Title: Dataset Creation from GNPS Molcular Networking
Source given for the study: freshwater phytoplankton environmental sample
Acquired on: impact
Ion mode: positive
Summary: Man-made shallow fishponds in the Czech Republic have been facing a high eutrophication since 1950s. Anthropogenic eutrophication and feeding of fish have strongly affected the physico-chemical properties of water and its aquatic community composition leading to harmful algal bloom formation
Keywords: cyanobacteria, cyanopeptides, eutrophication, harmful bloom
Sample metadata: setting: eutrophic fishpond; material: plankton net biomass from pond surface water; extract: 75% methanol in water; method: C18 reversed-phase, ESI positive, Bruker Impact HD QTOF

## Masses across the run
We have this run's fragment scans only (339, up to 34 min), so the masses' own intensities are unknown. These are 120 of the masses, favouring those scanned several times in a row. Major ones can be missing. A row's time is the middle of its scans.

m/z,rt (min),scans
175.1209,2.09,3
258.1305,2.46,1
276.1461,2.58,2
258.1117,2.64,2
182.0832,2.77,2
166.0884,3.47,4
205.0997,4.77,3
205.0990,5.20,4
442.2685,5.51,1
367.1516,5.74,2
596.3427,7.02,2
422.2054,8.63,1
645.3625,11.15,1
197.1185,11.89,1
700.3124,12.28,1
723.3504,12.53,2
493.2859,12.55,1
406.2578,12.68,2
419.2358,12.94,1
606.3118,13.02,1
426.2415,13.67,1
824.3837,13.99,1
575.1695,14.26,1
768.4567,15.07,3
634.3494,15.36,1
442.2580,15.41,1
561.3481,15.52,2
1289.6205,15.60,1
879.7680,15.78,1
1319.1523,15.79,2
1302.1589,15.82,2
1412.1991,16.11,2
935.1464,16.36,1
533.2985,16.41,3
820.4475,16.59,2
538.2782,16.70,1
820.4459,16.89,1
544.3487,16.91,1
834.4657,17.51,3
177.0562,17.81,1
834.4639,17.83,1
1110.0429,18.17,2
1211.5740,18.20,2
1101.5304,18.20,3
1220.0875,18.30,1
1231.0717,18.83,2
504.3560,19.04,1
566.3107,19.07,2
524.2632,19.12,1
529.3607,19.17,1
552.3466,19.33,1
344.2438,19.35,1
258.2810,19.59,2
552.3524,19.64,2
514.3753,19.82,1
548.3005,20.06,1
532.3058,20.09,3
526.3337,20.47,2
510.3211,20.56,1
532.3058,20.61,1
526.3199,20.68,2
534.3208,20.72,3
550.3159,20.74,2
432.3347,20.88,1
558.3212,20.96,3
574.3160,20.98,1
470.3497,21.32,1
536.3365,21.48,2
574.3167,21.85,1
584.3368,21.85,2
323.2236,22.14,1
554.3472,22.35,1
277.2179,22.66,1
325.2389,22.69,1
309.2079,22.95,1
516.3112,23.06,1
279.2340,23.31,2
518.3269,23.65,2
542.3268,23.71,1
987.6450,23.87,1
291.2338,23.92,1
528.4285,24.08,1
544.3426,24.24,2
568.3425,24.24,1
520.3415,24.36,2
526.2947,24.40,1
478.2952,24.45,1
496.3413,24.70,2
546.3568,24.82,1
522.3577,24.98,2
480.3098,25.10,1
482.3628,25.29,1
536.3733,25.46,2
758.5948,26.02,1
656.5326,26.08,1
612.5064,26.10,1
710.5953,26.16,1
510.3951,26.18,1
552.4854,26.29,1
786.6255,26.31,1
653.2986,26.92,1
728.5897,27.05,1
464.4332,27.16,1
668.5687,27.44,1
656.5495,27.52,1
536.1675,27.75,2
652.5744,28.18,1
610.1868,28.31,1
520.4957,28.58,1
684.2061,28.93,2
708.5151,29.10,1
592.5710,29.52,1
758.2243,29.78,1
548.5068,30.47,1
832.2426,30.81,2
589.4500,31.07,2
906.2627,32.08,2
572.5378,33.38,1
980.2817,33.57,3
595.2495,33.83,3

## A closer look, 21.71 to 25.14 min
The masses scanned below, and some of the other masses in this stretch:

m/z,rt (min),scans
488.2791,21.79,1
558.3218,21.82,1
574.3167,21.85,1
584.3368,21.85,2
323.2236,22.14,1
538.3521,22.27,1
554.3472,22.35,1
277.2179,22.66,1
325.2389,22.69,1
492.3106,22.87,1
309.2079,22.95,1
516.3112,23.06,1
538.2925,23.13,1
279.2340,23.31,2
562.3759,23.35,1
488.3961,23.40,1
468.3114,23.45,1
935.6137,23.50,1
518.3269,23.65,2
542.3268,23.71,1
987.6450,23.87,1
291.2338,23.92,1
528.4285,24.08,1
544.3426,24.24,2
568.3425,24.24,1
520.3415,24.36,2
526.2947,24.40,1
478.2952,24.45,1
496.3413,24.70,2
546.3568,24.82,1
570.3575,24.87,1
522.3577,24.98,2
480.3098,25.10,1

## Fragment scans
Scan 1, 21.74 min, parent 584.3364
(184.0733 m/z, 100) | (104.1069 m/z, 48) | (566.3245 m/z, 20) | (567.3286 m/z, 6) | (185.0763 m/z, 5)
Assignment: Likely formula C30H50NO8P ([M+H]+, ion C30H51NO8P+). Estimated probability 0.90.
Annotated peaks: 566.3245: C30H49NO7P+ | 104.1069: C5H14NO+

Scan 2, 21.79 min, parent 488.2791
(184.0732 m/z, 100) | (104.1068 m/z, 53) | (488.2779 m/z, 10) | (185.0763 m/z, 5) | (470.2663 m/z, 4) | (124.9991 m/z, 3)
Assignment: [M+H]+ of LPC 16:4, C24H42NO7P (rule-based lipid annotation).
Annotated peaks: 488.2779: precursor | 104.1068: C5H14NO+

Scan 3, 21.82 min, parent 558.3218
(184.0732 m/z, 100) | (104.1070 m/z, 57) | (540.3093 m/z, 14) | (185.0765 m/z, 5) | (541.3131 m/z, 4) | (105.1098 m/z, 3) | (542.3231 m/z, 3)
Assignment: Tentatively the lipid LPC 20:5;O (C28H48NO8P, [M+H]+). Estimated probability 0.66.
Annotated peaks: 540.3093: C28H47NO7P+ | 104.1070: C5H14NO+

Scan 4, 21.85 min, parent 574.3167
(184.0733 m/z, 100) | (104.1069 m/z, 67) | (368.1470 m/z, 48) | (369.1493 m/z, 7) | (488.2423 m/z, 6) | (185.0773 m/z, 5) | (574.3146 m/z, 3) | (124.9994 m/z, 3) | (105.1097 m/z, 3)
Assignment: Likely formula C28H48NO9P ([M+H]+, ion C28H49NO9P+). Estimated probability 0.87.
Annotated peaks: 574.3146: precursor | 488.2423: C23H39NO8P+ | 368.1470: C14H27NO8P+ | 104.1069: C5H14NO+

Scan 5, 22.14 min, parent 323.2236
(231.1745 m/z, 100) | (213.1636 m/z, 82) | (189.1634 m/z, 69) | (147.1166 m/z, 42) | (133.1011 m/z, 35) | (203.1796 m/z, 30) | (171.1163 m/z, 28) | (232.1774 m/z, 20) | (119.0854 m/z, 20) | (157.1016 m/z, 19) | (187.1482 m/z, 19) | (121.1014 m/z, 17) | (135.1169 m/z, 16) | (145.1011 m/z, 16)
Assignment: Composition C19H31O4+; not identified further. Estimated probability 1.00.
Annotated peaks: 231.1745: C16H23O+ | 213.1636: C16H21+ | 203.1796: C15H23+ | 189.1634: C14H21+ | 187.1482: C14H19+ | 171.1163: C13H15+ | 157.1016: C12H13+ | 147.1166: C11H15+ | 145.1011: C11H13+ | 135.1169: C10H15+ | 133.1011: C10H13+ | 121.1014: C9H13+ | 119.0854: C9H11+

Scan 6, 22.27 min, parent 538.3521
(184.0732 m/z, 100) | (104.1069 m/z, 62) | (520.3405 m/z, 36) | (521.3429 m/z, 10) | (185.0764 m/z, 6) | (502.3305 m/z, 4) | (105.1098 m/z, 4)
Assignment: Likely formula C26H52NO8P ([M+H]+, ion C26H53NO8P+). Estimated probability 0.96. Likely class: Glycerophospholipids.
Annotated peaks: 520.3405: C26H51NO7P+ | 502.3305: C26H49NO6P+ | 104.1069: C5H14NO+

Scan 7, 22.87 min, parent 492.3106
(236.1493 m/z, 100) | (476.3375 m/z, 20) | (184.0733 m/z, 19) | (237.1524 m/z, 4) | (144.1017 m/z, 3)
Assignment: Tentative composition C24H47NO7P+.

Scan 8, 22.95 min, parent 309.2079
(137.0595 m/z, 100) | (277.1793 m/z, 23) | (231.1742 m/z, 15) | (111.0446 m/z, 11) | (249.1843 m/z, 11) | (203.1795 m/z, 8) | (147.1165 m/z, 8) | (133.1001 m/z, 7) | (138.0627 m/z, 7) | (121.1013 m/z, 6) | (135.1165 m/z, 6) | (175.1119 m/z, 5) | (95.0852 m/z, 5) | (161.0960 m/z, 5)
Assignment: Likely formula C18H28O4 ([M+H]+, ion C18H29O4+). Estimated probability 0.78.
Annotated peaks: 277.1793: C17H25O3+ | 249.1843: C16H25O2+ | 231.1742: C16H23O+ | 203.1795: C15H23+ | 175.1119: C12H15O+ | 161.0960: C11H13O+ | 147.1165: C11H15+ | 137.0595: C8H9O2+ | 135.1165: C10H15+ | 133.1001: C10H13+ | 121.1013: C9H13+ | 111.0446: C6H7O2+ | 95.0852: C7H11+

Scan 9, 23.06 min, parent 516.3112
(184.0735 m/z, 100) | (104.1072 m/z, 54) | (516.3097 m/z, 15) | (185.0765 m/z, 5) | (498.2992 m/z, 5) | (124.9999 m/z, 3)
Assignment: Lipid: LPC 18:4 (C26H46NO7P, [M+H]+). The chain is known only by its carbons and double bonds.
Annotated peaks: 516.3097: precursor | 498.2992: C26H45NO6P+ | 104.1072: C5H14NO+

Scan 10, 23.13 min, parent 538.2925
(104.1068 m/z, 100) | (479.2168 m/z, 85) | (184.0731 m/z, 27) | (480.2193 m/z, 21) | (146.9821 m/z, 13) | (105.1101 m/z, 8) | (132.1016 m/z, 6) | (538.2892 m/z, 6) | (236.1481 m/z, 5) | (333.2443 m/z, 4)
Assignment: Comes out with scan 9, and together they fit one molecule, C26H46NO7P, as [M+H]+ there and [M+Na]+ here. Likely the lipid LPC 18:4 (C26H46NO7P, [M+Na]+). Estimated probability 0.79.
Annotated peaks: 538.2892: precursor | 479.2168: C23H37NaO7P+ | 146.9821: C2H5NaO4P+ | 132.1016: C6H14NO2+ | 104.1068: C5H14NO+

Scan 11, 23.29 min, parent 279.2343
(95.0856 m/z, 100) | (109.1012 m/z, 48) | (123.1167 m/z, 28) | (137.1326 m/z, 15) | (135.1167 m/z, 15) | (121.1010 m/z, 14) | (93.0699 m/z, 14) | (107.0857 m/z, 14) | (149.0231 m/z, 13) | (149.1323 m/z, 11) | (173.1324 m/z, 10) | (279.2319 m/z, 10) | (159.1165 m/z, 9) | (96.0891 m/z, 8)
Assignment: C18H30O2, [M+H]+: FA 18:3 or an isomer (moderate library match). (fatty acid).
Annotated peaks: 279.2319: precursor | 149.1323: C11H17+ | 137.1326: C10H17+ | 135.1167: C10H15+ | 123.1167: C9H15+ | 121.1010: C9H13+ | 109.1012: C8H13+ | 107.0857: C8H11+ | 95.0856: C7H11+ | 93.0699: C7H9+

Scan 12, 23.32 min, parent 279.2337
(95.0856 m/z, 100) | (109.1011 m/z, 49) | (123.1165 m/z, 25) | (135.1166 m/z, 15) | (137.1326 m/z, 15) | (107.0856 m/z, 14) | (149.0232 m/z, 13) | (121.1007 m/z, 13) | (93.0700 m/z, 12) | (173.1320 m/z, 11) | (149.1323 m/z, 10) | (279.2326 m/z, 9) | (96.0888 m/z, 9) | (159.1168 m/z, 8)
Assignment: [M+H]+ of C18H30O2. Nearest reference: FA 18:3; the fit is partial. The chain is known only by its carbons and double bonds.
Annotated peaks: 279.2326: precursor | 149.1323: C11H17+ | 137.1326: C10H17+ | 135.1166: C10H15+ | 123.1165: C9H15+ | 121.1007: C9H13+ | 109.1011: C8H13+ | 107.0856: C8H11+ | 95.0856: C7H11+ | 93.0700: C7H9+

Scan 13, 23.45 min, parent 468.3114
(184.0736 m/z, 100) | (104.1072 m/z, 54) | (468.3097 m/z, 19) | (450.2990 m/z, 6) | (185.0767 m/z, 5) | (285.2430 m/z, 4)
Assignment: Level 3: LPC 14:0 | C22H46NO7P | [M+H]+.
Annotated peaks: 468.3097: precursor | 450.2990: C22H45NO6P+ | 285.2430: C17H33O3+ | 104.1072: C5H14NO+

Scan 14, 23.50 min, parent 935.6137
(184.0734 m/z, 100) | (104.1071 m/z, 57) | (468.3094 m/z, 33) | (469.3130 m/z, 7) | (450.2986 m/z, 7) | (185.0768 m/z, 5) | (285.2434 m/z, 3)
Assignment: Comes out with scan 13, and together they fit one molecule, C22H46NO7P, as [M+H]+ there and [2M+H]+ here. So this ion is probably C44H93N2O14P2+.
Annotated peaks: 104.1071: C5H14NO+

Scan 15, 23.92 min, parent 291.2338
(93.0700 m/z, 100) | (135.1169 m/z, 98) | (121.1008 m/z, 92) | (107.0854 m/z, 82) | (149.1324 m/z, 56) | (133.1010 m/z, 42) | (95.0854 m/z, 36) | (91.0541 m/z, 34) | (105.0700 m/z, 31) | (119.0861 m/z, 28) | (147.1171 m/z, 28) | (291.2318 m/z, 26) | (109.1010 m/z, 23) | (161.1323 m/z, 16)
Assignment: Composition C19H31O2+; not identified further. Estimated probability 1.00. Likely class: Fatty Acyls.
Annotated peaks: 291.2318: precursor | 161.1323: C12H17+ | 149.1324: C11H17+ | 147.1171: C11H15+ | 135.1169: C10H15+ | 133.1010: C10H13+ | 121.1008: C9H13+ | 119.0861: C9H11+ | 109.1010: C8H13+ | 107.0854: C8H11+ | 105.0700: C8H9+ | 95.0854: C7H11+ | 93.0700: C7H9+ | 91.0541: C7H7+

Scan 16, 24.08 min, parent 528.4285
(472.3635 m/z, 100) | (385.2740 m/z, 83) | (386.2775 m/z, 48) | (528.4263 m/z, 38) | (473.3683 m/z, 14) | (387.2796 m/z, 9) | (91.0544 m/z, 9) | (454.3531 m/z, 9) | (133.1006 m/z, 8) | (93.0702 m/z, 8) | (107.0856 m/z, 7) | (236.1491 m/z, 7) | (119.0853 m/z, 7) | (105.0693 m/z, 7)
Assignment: Mass differences fit C4H8 to 472.3635. Fragments with one fitting formula: 119.0853 C9H11+, 107.0856 C8H11+, 93.0702 C7H9+, 91.0544 C7H7+.

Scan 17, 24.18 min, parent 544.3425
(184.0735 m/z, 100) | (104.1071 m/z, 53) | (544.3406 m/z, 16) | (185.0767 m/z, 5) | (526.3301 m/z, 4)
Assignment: Fragments are those of a lysophosphatidylcholine. Mass fits LPC 20:4, C28H50NO7P, as [M+H]+.
Annotated peaks: 544.3406: precursor | 526.3301: C28H49NO6P+ | 104.1071: C5H14NO+

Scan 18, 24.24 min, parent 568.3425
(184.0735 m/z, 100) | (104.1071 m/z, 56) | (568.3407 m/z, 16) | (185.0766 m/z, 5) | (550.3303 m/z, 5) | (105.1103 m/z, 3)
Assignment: Fragments are those of a lysophosphatidylcholine. Mass fits LPC 22:6, C30H50NO7P, as [M+H]+.
Annotated peaks: 568.3407: precursor | 550.3303: C30H49NO6P+ | 104.1071: C5H14NO+

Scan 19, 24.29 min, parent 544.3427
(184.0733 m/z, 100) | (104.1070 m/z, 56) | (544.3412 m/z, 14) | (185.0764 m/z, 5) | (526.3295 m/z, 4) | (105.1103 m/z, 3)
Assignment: lysophosphatidylcholine; LPC 20:4; C28H50NO7P; [M+H]+.
Annotated peaks: 544.3412: precursor | 526.3295: C28H49NO6P+ | 104.1070: C5H14NO+

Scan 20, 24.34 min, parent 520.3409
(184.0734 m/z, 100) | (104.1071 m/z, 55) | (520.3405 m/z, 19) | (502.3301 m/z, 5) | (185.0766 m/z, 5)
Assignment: lysophosphatidylcholine; LPC 18:2; C26H50NO7P; [M+H]+.
Annotated peaks: 520.3405: precursor | 502.3301: C26H49NO6P+ | 104.1071: C5H14NO+

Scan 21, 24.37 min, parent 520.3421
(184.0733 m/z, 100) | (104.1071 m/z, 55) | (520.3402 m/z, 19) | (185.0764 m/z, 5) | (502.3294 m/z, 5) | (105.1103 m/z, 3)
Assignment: Level 3: LPC 18:2 | C26H50NO7P | [M+H]+.
Annotated peaks: 520.3402: precursor | 502.3294: C26H49NO6P+ | 104.1071: C5H14NO+

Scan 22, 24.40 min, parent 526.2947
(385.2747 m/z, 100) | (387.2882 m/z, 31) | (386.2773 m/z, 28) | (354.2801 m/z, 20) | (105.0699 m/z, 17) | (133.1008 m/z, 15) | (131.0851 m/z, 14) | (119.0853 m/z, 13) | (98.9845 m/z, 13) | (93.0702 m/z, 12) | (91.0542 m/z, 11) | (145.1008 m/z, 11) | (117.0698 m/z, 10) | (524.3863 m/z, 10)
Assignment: LPE 22:6, C27H44NO7P, [M+H]+; lysophosphatidylethanolamine by its class-specific fragments.
Annotated peaks: 387.2882: C25H39O3+ | 385.2747: C25H37O3+ | 354.2801: C24H36NO+ | 145.1008: C11H13+ | 133.1008: C10H13+ | 131.0851: C10H11+ | 119.0853: C9H11+ | 117.0698: C9H9+ | 105.0699: C8H9+ | 98.9845: H4O4P+ | 93.0702: C7H9+ | 91.0542: C7H7+

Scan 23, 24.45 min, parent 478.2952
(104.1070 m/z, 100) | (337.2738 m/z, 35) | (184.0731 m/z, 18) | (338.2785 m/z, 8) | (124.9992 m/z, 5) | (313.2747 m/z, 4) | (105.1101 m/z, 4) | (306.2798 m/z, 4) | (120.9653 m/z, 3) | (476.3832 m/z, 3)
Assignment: Composition C23H45NO7P+; not identified further. Estimated probability 0.99. Likely class: Glycerophospholipids.
Annotated peaks: 337.2738: C21H37O3+ | 124.9992: C2H6O4P+ | 104.1070: C5H14NO+

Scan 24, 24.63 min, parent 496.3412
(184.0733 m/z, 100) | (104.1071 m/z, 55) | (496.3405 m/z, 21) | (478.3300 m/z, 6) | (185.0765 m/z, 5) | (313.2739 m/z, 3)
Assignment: Lipid: LPC 16:0 (C24H50NO7P, [M+H]+).
Annotated peaks: 496.3405: precursor | 478.3300: C24H49NO6P+ | 104.1071: C5H14NO+

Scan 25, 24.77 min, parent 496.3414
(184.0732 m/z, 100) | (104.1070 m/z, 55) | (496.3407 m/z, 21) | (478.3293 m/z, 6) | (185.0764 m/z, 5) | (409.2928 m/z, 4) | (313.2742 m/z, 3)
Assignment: lysophosphatidylcholine; LPC 16:0; C24H50NO7P; [M+H]+.
Annotated peaks: 496.3407: precursor | 478.3293: C24H49NO6P+ | 104.1070: C5H14NO+

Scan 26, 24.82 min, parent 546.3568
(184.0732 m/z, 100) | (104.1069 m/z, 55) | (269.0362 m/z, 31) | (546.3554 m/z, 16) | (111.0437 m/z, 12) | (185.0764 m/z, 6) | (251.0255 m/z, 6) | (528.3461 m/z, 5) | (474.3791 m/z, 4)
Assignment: lysophosphatidylcholine; LPC 20:3; C28H52NO7P; [M+H]+.
Annotated peaks: 546.3554: precursor | 528.3461: C28H51NO6P+ | 111.0437: C6H7O2+ | 104.1069: C5H14NO+

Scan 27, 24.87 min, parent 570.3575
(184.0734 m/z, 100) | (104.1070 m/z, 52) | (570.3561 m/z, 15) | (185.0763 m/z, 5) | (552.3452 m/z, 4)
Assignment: [M+H]+ of LPC 22:5, C30H52NO7P (rule-based lipid annotation).
Annotated peaks: 570.3561: precursor | 552.3452: C30H51NO6P+ | 104.1070: C5H14NO+

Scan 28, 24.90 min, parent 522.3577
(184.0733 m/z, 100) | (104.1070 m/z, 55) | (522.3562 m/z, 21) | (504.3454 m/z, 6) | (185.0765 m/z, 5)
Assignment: Fragments are those of a lysophosphatidylcholine. Mass fits LPC 18:1, C26H52NO7P, as [M+H]+.
Annotated peaks: 522.3562: precursor | 504.3454: C26H51NO6P+ | 104.1070: C5H14NO+

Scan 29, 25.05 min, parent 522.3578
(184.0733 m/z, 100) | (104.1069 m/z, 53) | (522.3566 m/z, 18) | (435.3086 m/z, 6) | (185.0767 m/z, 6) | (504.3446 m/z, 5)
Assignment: [M+H]+ of LPC 18:1, C26H52NO7P (rule-based lipid annotation).
Annotated peaks: 522.3566: precursor | 504.3446: C26H51NO6P+ | 104.1069: C5H14NO+

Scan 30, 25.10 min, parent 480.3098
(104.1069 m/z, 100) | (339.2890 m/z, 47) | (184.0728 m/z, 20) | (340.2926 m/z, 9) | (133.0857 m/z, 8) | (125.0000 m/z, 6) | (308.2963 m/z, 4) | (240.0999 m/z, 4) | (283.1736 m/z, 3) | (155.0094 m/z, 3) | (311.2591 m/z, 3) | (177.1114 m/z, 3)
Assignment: Composition C23H47NO7P+; not identified further. Estimated probability 1.00. Likely class: Glycerophospholipids.
Annotated peaks: 339.2890: C21H39O3+ | 308.2963: C20H38NO+ | 133.0857: C6H13O3+ | 125.0000: C2H6O4P+ | 104.1069: C5H14NO+

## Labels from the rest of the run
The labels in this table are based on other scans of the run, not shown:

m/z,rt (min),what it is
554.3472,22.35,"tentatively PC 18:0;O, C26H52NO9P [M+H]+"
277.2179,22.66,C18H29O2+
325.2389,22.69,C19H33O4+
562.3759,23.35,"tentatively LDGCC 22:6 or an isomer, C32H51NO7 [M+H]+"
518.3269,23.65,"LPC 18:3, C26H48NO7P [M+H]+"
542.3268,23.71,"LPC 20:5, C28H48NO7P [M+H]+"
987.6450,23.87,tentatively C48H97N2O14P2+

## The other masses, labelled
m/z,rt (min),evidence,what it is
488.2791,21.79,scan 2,"LPC 16:4, C24H42NO7P [M+H]+"
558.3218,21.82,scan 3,"tentatively LPC 20:5;O, C28H48NO8P [M+H]+"
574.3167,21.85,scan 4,probably C28H48NO9P [M+H]+
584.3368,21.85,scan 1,probably C30H50NO8P [M+H]+
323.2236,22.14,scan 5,C19H31O4+
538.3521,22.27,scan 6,probably C26H52NO8P [M+H]+
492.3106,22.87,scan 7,tentatively C24H47NO7P+
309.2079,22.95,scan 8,probably C18H28O4 [M+H]+
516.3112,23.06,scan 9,"LPC 18:4, C26H46NO7P [M+H]+"
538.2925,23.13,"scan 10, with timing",probably [M+Na]+ of the molecule that gives 516.3112 (LPC 18:4)
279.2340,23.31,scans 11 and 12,"tentatively FA 18:3 or an isomer, C18H30O2 [M+H]+"
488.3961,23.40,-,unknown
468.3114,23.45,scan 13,"LPC 14:0, C22H46NO7P [M+H]+"
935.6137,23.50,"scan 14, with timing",probably [2M+H]+ of the molecule that gives 468.3114 (LPC 14:0)
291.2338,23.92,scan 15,C19H31O2+
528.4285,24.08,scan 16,unknown
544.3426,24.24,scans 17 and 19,"LPC 20:4, C28H50NO7P [M+H]+"
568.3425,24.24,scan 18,"LPC 22:6, C30H50NO7P [M+H]+"
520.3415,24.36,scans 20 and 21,"LPC 18:2, C26H50NO7P [M+H]+"
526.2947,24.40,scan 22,"LPE 22:6, C27H44NO7P [M+H]+"
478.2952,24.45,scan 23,C23H45NO7P+
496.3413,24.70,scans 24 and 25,"LPC 16:0, C24H50NO7P [M+H]+"
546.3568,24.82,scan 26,"LPC 20:3, C28H52NO7P [M+H]+"
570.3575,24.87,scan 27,"LPC 22:5, C30H52NO7P [M+H]+"
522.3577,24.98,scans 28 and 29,"LPC 18:1, C26H52NO7P [M+H]+"
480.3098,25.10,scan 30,C23H47NO7P+

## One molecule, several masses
- At 23.06 min, 2 masses probably come from one molecule, LPC 18:4 (C26H46NO7P): 516.3112 [M+H]+ and 538.2925 [M+Na]+.
- At 23.45 min, 2 masses probably come from one molecule, LPC 14:0 (C22H46NO7P): 468.3114 [M+H]+ and 935.6137 [2M+H]+.